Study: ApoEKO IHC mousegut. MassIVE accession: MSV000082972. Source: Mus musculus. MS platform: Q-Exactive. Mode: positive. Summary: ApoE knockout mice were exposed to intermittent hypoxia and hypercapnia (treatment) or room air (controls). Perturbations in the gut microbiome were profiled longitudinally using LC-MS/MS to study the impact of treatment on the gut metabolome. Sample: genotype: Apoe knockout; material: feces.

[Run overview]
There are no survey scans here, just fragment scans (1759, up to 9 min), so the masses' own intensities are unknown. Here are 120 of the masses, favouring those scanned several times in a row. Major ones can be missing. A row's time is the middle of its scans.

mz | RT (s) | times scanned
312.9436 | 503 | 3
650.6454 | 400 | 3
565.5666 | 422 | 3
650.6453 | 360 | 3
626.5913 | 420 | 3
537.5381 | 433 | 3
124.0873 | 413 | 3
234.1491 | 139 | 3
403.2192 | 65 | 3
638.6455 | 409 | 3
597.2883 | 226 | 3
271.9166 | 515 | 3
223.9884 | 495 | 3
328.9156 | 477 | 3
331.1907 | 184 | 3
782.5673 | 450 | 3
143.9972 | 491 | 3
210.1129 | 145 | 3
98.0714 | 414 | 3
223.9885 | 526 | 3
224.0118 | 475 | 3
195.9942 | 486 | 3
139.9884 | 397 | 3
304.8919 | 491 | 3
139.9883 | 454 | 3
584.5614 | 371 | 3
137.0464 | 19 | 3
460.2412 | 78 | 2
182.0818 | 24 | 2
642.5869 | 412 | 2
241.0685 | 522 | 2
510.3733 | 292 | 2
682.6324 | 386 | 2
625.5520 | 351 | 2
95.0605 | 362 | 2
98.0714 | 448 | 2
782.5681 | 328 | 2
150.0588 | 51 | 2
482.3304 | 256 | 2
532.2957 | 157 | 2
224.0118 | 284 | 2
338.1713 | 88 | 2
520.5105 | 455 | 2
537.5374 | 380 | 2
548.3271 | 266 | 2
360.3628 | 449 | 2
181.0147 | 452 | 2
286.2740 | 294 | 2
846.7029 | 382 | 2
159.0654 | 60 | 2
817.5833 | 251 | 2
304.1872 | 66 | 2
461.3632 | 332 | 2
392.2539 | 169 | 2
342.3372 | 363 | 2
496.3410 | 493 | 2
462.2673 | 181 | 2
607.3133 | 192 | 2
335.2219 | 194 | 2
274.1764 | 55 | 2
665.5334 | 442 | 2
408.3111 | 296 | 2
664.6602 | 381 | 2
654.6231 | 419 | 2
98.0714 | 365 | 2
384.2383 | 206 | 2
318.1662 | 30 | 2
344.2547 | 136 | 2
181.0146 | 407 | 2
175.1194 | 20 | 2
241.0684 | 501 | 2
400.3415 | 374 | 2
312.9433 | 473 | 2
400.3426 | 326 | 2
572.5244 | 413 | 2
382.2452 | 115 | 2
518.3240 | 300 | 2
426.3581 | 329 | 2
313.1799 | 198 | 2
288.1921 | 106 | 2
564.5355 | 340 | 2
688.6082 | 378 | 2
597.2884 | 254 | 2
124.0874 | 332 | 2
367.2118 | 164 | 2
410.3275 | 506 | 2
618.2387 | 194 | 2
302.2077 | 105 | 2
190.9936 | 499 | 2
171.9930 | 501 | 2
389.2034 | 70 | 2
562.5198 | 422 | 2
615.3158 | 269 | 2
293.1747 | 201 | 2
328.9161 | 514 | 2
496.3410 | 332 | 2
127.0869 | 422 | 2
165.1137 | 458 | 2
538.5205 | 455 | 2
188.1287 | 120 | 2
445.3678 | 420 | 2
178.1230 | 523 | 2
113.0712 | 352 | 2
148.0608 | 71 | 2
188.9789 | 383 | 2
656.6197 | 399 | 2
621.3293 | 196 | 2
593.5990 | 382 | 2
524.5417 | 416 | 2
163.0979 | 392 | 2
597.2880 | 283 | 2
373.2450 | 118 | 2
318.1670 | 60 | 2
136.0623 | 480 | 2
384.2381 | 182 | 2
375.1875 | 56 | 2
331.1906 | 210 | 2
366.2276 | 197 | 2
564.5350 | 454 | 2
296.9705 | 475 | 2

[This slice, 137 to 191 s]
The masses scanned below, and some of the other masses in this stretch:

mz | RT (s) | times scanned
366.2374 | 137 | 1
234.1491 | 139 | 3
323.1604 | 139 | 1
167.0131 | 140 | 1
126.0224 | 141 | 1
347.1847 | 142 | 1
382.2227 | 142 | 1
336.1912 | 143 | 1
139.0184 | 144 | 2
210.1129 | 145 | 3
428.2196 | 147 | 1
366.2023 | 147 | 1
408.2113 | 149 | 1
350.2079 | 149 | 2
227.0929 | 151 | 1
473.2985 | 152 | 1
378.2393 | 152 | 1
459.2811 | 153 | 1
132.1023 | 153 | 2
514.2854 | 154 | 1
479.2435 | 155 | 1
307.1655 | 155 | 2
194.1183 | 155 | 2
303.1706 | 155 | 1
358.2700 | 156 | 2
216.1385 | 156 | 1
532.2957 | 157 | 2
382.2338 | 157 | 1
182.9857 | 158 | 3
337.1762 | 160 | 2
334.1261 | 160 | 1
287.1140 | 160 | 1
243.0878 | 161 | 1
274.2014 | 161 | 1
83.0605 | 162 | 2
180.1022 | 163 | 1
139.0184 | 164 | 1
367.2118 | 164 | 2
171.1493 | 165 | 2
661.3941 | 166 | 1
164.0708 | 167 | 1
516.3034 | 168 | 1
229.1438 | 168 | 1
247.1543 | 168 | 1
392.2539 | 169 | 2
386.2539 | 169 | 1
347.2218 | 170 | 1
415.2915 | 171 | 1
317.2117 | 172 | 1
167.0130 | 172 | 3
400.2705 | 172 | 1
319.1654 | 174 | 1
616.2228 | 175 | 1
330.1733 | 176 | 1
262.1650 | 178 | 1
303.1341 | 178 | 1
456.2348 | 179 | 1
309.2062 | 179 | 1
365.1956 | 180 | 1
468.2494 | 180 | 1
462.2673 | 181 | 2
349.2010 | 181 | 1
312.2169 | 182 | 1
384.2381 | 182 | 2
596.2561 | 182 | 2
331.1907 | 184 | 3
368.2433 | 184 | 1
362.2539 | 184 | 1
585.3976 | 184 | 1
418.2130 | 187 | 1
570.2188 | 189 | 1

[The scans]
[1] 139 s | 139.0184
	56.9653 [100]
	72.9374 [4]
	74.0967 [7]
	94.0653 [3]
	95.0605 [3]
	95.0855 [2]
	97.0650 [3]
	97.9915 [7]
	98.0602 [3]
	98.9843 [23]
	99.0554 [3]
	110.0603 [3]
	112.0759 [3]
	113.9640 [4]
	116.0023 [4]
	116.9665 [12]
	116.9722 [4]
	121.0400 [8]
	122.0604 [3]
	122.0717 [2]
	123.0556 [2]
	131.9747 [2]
Likely inorganic or metal-containing ion. This scan alone may not settle the call.

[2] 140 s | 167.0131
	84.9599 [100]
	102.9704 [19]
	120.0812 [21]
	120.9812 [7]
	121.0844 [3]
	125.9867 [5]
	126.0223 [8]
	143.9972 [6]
Probably not a sample metabolite as such: calcium adduct ion, CaC5H7N2O2+.

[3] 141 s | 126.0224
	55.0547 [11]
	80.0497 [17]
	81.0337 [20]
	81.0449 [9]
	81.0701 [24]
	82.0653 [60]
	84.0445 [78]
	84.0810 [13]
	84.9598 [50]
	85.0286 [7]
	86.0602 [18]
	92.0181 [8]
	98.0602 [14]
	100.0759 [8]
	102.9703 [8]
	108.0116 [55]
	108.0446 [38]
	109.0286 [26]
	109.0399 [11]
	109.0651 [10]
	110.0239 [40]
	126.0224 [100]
Composition C2H8NO3S+; not identified further. Some main peaks are unassigned, so the spectrum may be mixed.

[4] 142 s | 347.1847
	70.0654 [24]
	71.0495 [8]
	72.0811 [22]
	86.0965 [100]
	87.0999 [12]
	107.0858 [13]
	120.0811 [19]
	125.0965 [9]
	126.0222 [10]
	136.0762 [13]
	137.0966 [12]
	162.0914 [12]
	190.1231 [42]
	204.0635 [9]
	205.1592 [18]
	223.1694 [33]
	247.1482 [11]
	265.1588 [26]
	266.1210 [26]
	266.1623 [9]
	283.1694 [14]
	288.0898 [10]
Mass differences fit CH2O2 + H2O to 283.1694. By mass alone: 137.0966 C9H13O+, 136.0762 C8H10NO+, 125.0965 C8H13O+, 120.0811 C8H10N+, 107.0858 C8H11+, 86.0965 C5H12N+, 72.0811 C4H10N+, 71.0495 C4H7O+, 70.0654 C4H8N+. Often a marker: 120.0811 (phenylalanine immonium), 86.0965 (leucine or isoleucine immonium), 70.0654 (proline immonium); isomers are possible.

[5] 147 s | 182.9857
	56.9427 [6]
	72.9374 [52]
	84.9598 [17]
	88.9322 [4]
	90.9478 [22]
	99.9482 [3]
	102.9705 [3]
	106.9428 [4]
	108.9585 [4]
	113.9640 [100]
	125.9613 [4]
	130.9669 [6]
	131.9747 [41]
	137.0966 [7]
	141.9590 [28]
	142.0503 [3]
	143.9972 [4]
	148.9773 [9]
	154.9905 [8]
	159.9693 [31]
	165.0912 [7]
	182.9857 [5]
Likely inorganic or metal-containing ion.

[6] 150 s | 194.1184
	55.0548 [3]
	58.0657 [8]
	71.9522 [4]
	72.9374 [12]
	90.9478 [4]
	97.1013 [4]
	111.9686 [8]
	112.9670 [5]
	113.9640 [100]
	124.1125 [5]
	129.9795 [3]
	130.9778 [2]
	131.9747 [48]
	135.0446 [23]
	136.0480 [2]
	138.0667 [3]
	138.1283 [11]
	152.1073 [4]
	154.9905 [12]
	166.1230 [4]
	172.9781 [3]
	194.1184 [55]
Ion formula probably C11H16NO2+. Some main peaks are unassigned, so the spectrum may be mixed.

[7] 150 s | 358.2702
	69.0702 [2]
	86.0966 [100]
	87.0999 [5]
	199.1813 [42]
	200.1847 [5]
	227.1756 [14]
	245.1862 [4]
Likely formula C18H35N3O4 ([M+H]+, ion C18H36N3O4+).
Peak formulas, by exact mass: 245.1862 C12H25N2O3+; 227.1756 C12H23N2O2+; 199.1813 C11H23N2O+; 86.0966 C5H12N+
Chance of each structure for C18H35N3O4 [M+H]+: 0.15 Leu-leu-leu, CC(C)CC(N)C(=O)NC(CC(C)C)C(=O)NC(CC(C)C)C(=O)O; 0.04 Ile-Ile-Ile, CCC(C)C(N)C(=O)NC(C(=O)NC(C(=O)O)C(C)CC)C(C)CC; 0.81 other

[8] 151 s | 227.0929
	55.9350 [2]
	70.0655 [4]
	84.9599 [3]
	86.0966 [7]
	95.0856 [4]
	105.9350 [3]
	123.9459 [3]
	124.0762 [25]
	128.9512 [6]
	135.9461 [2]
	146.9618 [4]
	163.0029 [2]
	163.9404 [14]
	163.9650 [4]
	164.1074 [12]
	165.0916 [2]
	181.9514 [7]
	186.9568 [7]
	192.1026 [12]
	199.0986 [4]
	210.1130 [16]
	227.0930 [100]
Ion formula probably C12H11N4O+. The call may need more than this one scan.

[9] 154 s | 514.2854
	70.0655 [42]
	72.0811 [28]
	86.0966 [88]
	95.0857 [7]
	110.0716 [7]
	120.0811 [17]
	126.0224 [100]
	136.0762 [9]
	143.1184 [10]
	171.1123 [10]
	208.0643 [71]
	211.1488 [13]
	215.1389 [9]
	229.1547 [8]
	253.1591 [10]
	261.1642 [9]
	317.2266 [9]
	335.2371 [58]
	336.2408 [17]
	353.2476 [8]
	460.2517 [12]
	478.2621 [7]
Ion formula probably C26H44NO7S+. Another ion of the same compound would help confirm this.
Peak formulas, by exact mass: 478.2621 C26H40NO5S+ (2 H2O lost); 460.2517 C26H38NO4S+ (3 H2O lost); 353.2476 C24H33O2+; 335.2371 C24H31O+; 317.2266 C24H29+; 261.1642 C20H21+; 253.1591 C18H21O+; 211.1488 C16H19+; 208.0643 C7H14NO4S+; 136.0762 C8H10NO+; 126.0224 C2H8NO3S+; 120.0811 C8H10N+; 95.0857 C7H11+; 86.0966 C5H12N+; 72.0811 C4H10N+; 70.0655 C4H8N+

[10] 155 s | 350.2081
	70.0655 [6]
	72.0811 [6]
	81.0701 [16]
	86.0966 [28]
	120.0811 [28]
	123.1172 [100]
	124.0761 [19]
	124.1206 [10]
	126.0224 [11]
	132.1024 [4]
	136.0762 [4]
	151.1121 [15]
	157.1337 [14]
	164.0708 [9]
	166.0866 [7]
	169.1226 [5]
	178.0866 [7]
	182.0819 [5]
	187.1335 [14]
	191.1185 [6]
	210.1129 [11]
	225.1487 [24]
Tentatively Ala-Leu-Phe, CC(C)CC(NC(=O)C(C)N)C(=O)NC(Cc1ccccc1)C(=O)O or a related isomer (C18H27N3O4, [M+H]+).
Peak formulas, by exact mass: 225.1487 C13H21O3+; 210.1129 C11H16NO3+; 191.1185 C11H15N2O+; 187.1335 C10H19O3+; 182.0819 C9H12NO3+; 178.0866 C10H12NO2+; 169.1226 C10H17O2+; 166.0866 C9H12NO2+; 164.0708 C9H10NO2+; 157.1337 C8H17N2O+; 151.1121 C10H15O+; 136.0762 C8H10NO+; 132.1024 C6H14NO2+; 124.0761 C7H10NO+; 123.1172 C9H15+; 120.0811 C8H10N+; 86.0966 C5H12N+; 81.0701 C6H9+; 72.0811 C4H10N+; 70.0655 C4H8N+
Chance of each structure for C18H27N3O4 [M+H]+: 0.05 Ala-Leu-Phe, CC(C)CC(NC(=O)C(C)N)C(=O)NC(Cc1ccccc1)C(=O)O; 0.04 Ala-Phe-Leu, CC(C)CC(NC(=O)C(Cc1ccccc1)NC(=O)C(C)N)C(=O)O; 0.03 Leu-Ala-Phe, CC(C)CC(N)C(=O)NC(C)C(=O)NC(Cc1ccccc1)C(=O)O; 0.88 other

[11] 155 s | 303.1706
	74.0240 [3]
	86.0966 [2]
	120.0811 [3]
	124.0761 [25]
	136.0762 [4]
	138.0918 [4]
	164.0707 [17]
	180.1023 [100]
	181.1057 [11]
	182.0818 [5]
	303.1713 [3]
Ion formula probably C17H23N2O3+.
Peak formulas, by exact mass: 303.1713 C17H23N2O3+ (precursor); 182.0818 C9H12NO3+; 180.1023 C10H14NO2+; 164.0707 C9H10NO2+; 124.0761 C7H10NO+

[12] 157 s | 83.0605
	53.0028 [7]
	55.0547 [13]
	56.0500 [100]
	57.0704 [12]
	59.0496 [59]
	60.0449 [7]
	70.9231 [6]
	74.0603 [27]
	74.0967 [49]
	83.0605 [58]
Tentatively Fomepizole, Cc1cn[nH]c1 (C4H6N2, [M+H]+).

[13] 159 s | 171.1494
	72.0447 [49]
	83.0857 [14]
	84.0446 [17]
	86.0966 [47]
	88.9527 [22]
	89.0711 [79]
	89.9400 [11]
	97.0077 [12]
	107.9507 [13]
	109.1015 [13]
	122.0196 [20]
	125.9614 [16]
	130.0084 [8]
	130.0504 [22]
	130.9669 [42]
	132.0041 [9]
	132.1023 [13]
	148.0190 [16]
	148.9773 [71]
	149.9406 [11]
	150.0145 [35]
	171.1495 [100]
Ion formula probably C9H19N2O+. This scan alone may not settle the call.

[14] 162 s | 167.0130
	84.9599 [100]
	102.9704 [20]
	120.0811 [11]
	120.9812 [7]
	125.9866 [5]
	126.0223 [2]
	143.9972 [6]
Probably not a sample metabolite as such: calcium adduct ion, CaC5H7N2O2+.

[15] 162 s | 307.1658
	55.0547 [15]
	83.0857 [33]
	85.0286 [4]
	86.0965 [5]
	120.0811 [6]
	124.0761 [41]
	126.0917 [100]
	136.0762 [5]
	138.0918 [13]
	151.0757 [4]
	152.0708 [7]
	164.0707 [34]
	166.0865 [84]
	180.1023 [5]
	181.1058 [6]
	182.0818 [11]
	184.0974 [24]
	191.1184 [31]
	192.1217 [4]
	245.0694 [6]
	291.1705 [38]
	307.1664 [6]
Tentative formulas, best first: C16H23N2O4+ 0.73. Top candidate: [M+H]+ of C16H22N2O4. Assuming C16H23N2O4+: peaks explained: 191.1184 C11H15N2O+, 184.0974 C9H14NO3+, 182.0818 C9H12NO3+, 180.1023 C10H14NO2+, 166.0865 C9H12NO2+, 164.0707 C9H10NO2+, 152.0708 C8H10NO2+, 138.0918 C8H12NO+, 136.0762 C8H10NO+, 126.0917 C7H12NO+, 124.0761 C7H10NO+, 120.0811 C8H10N+, 86.0965 C5H12N+, 83.0857 C6H11+, 55.0547 C4H7+.

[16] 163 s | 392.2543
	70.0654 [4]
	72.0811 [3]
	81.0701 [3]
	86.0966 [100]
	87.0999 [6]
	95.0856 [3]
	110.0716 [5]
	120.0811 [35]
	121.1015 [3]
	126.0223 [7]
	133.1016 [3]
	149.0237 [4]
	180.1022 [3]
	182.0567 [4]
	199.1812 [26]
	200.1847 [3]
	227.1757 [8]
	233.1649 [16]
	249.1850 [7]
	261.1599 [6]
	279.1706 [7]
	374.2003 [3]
Likely formula C21H33N3O4 ([M+H]+, ion C21H34N3O4+). Likely class: Polypeptides.
Peak formulas, by exact mass: 279.1706 C15H23N2O3+; 261.1599 C15H21N2O2+; 249.1850 C16H25O2+; 233.1649 C14H21N2O+; 227.1757 C12H23N2O2+; 199.1812 C11H23N2O+; 149.0237 C8H5O3+; 120.0811 C8H10N+; 110.0716 C5H8N3+; 86.0966 C5H12N+; 70.0654 C4H8N+
Chance of each structure for C21H33N3O4 [M+H]+: 0.14 Leu-Leu-Phe, CC(C)CC(N)C(=O)NC(CC(C)C)C(=O)NC(Cc1ccccc1)C(=O)O; 0.05 Ile-Leu-Phe, CCC(C)C(N)C(=O)NC(CC(C)C)C(=O)NC(Cc1ccccc1)C(=O)O; 0.04 Ile-Ile-Phe, CCC(C)C(N)C(=O)NC(C(=O)NC(Cc1ccccc1)C(=O)O)C(C)CC; 0.03 Leu-Ile-Phe, CCC(C)C(NC(=O)C(N)CC(C)C)C(=O)NC(Cc1ccccc1)C(=O)O; 0.74 other

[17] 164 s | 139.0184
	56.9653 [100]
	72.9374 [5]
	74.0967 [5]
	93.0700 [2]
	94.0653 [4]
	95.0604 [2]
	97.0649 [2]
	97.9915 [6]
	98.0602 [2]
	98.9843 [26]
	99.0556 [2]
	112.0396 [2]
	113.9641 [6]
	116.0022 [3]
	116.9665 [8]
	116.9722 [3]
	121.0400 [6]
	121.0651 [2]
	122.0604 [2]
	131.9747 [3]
Likely inorganic or metal-containing ion. This scan alone may not settle the call.

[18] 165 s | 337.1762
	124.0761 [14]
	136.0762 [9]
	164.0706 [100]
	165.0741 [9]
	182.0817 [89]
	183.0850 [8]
Ion formula probably C17H25N2O5+. Another ion of the same compound would help confirm this.
Peak formulas, by exact mass: 182.0817 C9H12NO3+; 164.0706 C9H10NO2+; 136.0762 C8H10NO+; 124.0761 C7H10NO+

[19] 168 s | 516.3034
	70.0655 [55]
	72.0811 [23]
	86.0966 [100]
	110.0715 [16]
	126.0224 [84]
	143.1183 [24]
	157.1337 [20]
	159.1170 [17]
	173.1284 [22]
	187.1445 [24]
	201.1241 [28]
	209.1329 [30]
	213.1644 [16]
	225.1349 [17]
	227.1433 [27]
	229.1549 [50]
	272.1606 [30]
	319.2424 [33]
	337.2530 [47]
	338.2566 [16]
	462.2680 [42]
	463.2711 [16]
By mass alone: 159.1170 C12H15+, 157.1337 C8H17N2O+, 143.1183 C7H15N2O+, 110.0715 C5H8N3+, 86.0966 C5H12N+, 72.0811 C4H10N+, 70.0655 C4H8N+. Often a marker: 110.0715 (histidine immonium), 86.0966 (leucine or isoleucine immonium), 70.0655 (proline immonium); isomers are possible.

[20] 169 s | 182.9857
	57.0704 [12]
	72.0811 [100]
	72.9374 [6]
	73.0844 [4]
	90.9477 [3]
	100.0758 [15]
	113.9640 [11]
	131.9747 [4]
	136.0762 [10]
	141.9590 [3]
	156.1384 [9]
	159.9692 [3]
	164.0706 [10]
Probably not a sample metabolite as such: iron adduct ion, FeC5H7N2O2+. This scan alone may not settle the call.

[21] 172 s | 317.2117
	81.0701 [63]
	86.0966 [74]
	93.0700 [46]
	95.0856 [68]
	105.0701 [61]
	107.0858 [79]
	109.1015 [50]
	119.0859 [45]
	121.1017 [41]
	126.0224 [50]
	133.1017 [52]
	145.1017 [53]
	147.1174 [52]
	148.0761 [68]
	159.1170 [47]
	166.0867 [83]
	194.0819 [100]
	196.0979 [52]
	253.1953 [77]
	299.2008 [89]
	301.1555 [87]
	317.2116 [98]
Mass differences fit H2O to 299.2008, CH2O2 + H2O to 253.1953. By mass alone: 159.1170 C12H15+, 147.1174 C11H15+, 145.1017 C11H13+, 133.1017 C10H13+, 121.1017 C9H13+, 119.0859 C9H11+, 109.1015 C8H13+, 107.0858 C8H11+, 105.0701 C8H9+, 95.0856 C7H11+, 93.0700 C7H9+, 86.0966 C5H12N+, 81.0701 C6H9+. Often a marker: 86.0966 (leucine or isoleucine immonium); isomers are possible.

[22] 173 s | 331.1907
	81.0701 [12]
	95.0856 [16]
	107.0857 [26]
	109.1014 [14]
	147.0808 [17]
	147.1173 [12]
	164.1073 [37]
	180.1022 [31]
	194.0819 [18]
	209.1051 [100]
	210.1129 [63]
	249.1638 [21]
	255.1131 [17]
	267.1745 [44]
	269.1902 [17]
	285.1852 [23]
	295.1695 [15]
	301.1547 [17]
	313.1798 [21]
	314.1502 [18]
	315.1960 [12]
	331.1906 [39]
Composition C20H27O4+; not identified further.

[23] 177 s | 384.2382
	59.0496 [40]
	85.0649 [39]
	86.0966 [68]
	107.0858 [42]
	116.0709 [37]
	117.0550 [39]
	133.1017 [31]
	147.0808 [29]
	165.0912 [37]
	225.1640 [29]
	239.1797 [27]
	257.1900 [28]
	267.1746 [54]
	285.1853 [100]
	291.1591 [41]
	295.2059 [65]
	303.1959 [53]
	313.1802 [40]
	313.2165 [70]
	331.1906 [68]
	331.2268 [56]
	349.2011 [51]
Ion formula probably C20H34NO6+.
Peak formulas, by exact mass: 349.2011 C20H29O5+ (H2O + NH3 lost); 331.1906 C20H27O4+ (2 H2O + NH3 lost); 313.1802 C20H25O3+; 303.1959 C19H27O3+; 291.1591 C17H23O4+; 285.1853 C19H25O2+; 267.1746 C19H23O+; 257.1900 C18H25O+; 239.1797 C18H23+; 225.1640 C17H21+; 165.0912 C10H13O2+; 147.0808 C10H11O+; 133.1017 C10H13+; 117.0550 C5H9O3+; 107.0858 C8H11+; 85.0649 C5H9O+; 59.0496 C3H7O+

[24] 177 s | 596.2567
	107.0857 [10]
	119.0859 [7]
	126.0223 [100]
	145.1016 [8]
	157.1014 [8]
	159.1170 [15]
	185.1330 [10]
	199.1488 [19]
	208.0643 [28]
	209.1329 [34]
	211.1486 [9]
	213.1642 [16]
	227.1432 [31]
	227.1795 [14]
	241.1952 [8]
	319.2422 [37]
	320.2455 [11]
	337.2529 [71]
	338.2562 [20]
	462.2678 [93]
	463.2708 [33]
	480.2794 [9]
Tentatively 3-Sulfocholyltaurine, CC(CCC(=O)NCCS(=O)(=O)O)C1CCC2C3C(O)CC4CC(OS(=O)(=O)O)CCC4(C)C3CC(O)C12C or a related isomer (C26H45NO10S2, [M+H]+).
Peak formulas, by exact mass: 480.2794 C22H42NO10+; 337.2529 C24H33O+; 319.2422 C24H31+; 241.1952 C18H25+; 227.1795 C17H23+; 227.1432 C16H19O+; 213.1642 C16H21+; 211.1486 C16H19+; 209.1329 C16H17+; 208.0643 C7H14NO4S+; 199.1488 C15H19+; 185.1330 C14H17+; 159.1170 C12H15+; 157.1014 C12H13+; 145.1016 C11H13+; 126.0223 C2H8NO3S+; 119.0859 C9H11+; 107.0857 C8H11+
Chance of each structure for C26H45NO10S2 [M+H]+: 0.40 3-Sulfocholyltaurine, CC(CCC(=O)NCCS(=O)(=O)O)C1CCC2C3C(O)CC4CC(OS(=O)(=O)O)CCC4(C)C3CC(O)C12C; 0.13 CC(CCC(=O)NCCS(=O)(=O)O)C1CCC2C3C(OS(=O)(=O)O)CC4CC(O)CCC4(C)C3CC(O)C12C; 0.06 CC(CCC(=O)NCCS(=O)(=O)O)C1CCC2C3C(OS(=O)(=O)O)C(O)C4CC(O)CCC4(C)C3CCC12C; 0.41 other

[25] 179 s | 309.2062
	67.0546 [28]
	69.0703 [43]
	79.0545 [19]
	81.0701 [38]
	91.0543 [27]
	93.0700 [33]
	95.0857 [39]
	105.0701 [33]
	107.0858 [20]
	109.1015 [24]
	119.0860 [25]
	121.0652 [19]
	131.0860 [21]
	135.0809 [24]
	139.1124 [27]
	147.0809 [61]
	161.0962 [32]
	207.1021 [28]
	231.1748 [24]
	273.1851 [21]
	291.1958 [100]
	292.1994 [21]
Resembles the [M+H-2H2O]+ spectrum of FA 18:2;O3 (m/z 293.2111); the precursor differs by +O. That gives C18H29O4+. Treat the relationship as a lead only.
Peak formulas, by exact mass: 291.1958 C18H27O3+ (H2O lost); 273.1851 C18H25O2+ (2 H2O lost); 161.0962 C11H13O+; 147.0809 C10H11O+; 139.1124 C9H15O+; 135.0809 C9H11O+; 131.0860 C10H11+; 121.0652 C8H9O+; 119.0860 C9H11+; 109.1015 C8H13+; 107.0858 C8H11+; 105.0701 C8H9+; 95.0857 C7H11+; 93.0700 C7H9+; 91.0543 C7H7+; 81.0701 C6H9+; 79.0545 C6H7+; 69.0703 C5H9+; 67.0546 C5H7+

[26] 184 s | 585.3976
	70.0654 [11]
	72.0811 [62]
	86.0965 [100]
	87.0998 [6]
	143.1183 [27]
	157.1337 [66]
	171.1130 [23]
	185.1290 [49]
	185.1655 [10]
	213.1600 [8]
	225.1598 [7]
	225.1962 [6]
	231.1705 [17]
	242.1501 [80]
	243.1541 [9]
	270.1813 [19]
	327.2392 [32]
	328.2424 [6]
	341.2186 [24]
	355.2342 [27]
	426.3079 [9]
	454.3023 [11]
Likely formula C28H52N6O7 ([M+H]+, ion C28H53N6O7+).
Peak formulas, by exact mass: 454.3023 C22H40N5O5+; 426.3079 C21H40N5O4+; 355.2342 C17H31N4O4+; 341.2186 C16H29N4O4+; 327.2392 C16H31N4O3+; 270.1813 C13H24N3O3+; 242.1501 C11H20N3O3+; 231.1705 C11H23N2O3+; 225.1962 C13H25N2O+; 225.1598 C12H21N2O2+; 213.1600 C11H21N2O2+; 185.1655 C10H21N2O+; 185.1290 C9H17N2O2+; 171.1130 C8H15N2O2+; 157.1337 C8H17N2O+; 143.1183 C7H15N2O+; 86.0965 C5H12N+; 72.0811 C4H10N+; 70.0654 C4H8N+

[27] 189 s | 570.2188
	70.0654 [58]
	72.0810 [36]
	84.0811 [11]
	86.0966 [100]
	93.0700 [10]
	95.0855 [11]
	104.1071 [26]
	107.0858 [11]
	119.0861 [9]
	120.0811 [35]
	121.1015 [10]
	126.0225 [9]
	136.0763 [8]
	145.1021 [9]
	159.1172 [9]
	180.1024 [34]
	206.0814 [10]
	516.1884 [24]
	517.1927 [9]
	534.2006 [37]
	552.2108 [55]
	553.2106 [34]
Formula only (level 4): ion C26H36NO13+; adduct uncertain.
Peak formulas, by exact mass: 552.2108 C26H34NO12+ (H2O lost); 534.2006 C26H32NO11+ (2 H2O lost); 516.1884 C26H30NO10+ (3 H2O lost); 206.0814 C11H12NO3+; 180.1024 C10H14NO2+; 159.1172 C12H15+; 145.1021 C11H13+; 136.0763 C8H10NO+; 121.1015 C9H13+; 120.0811 C8H10N+; 119.0861 C9H11+; 107.0858 C8H11+; 104.1071 C5H14NO+; 95.0855 C7H11+; 93.0700 C7H9+; 86.0966 C5H12N+; 84.0811 C5H10N+; 72.0810 C4H10N+; 70.0654 C4H8N+

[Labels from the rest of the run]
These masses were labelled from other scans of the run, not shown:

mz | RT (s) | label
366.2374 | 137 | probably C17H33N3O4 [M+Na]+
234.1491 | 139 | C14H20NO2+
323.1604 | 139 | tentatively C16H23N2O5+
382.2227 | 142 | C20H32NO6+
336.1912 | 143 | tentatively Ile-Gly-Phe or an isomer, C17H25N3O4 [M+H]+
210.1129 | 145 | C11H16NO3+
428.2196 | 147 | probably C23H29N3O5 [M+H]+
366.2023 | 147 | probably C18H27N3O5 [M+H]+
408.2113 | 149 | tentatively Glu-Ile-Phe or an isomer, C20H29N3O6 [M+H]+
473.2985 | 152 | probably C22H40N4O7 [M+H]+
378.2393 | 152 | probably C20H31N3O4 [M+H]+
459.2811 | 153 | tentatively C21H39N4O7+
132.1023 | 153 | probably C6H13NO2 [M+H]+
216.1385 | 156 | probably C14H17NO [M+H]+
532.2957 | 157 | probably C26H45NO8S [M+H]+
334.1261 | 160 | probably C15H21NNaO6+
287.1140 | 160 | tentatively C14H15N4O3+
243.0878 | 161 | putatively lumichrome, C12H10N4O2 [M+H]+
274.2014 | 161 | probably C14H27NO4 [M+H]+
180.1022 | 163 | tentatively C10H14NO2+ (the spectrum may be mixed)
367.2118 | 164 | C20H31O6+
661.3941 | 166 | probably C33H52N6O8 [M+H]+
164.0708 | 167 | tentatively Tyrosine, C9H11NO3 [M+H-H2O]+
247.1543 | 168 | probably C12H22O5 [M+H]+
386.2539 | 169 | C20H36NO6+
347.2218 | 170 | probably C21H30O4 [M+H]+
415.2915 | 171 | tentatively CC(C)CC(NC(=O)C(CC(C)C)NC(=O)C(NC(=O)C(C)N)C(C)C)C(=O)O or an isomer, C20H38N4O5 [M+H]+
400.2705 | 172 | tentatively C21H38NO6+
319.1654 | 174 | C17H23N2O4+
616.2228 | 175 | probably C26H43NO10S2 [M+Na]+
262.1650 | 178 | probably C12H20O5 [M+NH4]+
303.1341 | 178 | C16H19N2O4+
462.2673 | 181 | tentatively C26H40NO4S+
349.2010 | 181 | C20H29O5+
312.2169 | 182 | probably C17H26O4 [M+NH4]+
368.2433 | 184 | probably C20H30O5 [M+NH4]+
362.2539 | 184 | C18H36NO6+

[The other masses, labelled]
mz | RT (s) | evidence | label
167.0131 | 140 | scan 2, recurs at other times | probably a calcium adduct ion (perhaps background, or a peak's tail)
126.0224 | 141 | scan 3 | probably C2H8NO3S+ (the spectrum may be mixed)
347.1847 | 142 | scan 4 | not assigned
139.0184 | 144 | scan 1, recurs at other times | probably an inorganic or metal-containing ion (perhaps background, or a peak's tail)
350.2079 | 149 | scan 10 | tentatively Ala-Leu-Phe or an isomer, C18H27N3O4 [M+H]+
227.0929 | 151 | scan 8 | tentatively C12H11N4O+
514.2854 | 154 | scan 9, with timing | probably [M+H-H2O]+ of the molecule that gives 532.2957 (C26H45NO8S)
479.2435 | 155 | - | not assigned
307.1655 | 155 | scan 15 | not assigned
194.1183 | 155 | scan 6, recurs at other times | tentatively C11H16NO2+ (the spectrum may be mixed) (perhaps background, or a peak's tail)
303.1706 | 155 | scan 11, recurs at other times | tentatively C17H23N2O3+ (perhaps background, or a peak's tail)
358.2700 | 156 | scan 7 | probably C18H35N3O4 [M+H]+
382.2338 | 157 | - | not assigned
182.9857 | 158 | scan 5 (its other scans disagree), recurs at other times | probably an inorganic or metal-containing ion (perhaps background, or a peak's tail)
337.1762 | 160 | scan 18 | tentatively C17H25N2O5+
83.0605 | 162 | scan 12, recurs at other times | tentatively Fomepizole, C4H6N2 [M+H]+ (perhaps background, or a peak's tail)
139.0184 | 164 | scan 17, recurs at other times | probably an inorganic or metal-containing ion (perhaps background, or a peak's tail)
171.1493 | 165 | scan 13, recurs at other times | tentatively C9H19N2O+ (perhaps background, or a peak's tail)
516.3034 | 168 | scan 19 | not assigned
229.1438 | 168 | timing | probably [M+H-H2O]+ of the molecule that gives 247.1543 (C12H22O5)
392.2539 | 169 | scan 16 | probably C21H33N3O4 [M+H]+
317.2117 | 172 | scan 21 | not assigned
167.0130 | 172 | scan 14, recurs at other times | probably a calcium adduct ion (perhaps background, or a peak's tail)
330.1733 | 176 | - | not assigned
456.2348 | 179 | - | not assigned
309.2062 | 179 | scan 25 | C18H29O4+
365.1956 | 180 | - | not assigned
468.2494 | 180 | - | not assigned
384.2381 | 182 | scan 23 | tentatively C20H34NO6+
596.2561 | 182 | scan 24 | tentatively 3-Sulfocholyltaurine or an isomer, C26H45NO10S2 [M+H]+
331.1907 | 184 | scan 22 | probably C20H27O4+
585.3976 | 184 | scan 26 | probably C28H52N6O7 [M+H]+
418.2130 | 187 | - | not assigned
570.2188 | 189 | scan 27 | C26H36NO13+

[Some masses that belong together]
- At 157 s, 2 masses probably come from one molecule, C26H45NO8S: 532.2957 [M+H]+ and 514.2854 [M+H-H2O]+.
- At 168 s, 2 masses probably come from one molecule, C12H22O5: 247.1543 [M+H]+ and 229.1438 [M+H-H2O]+.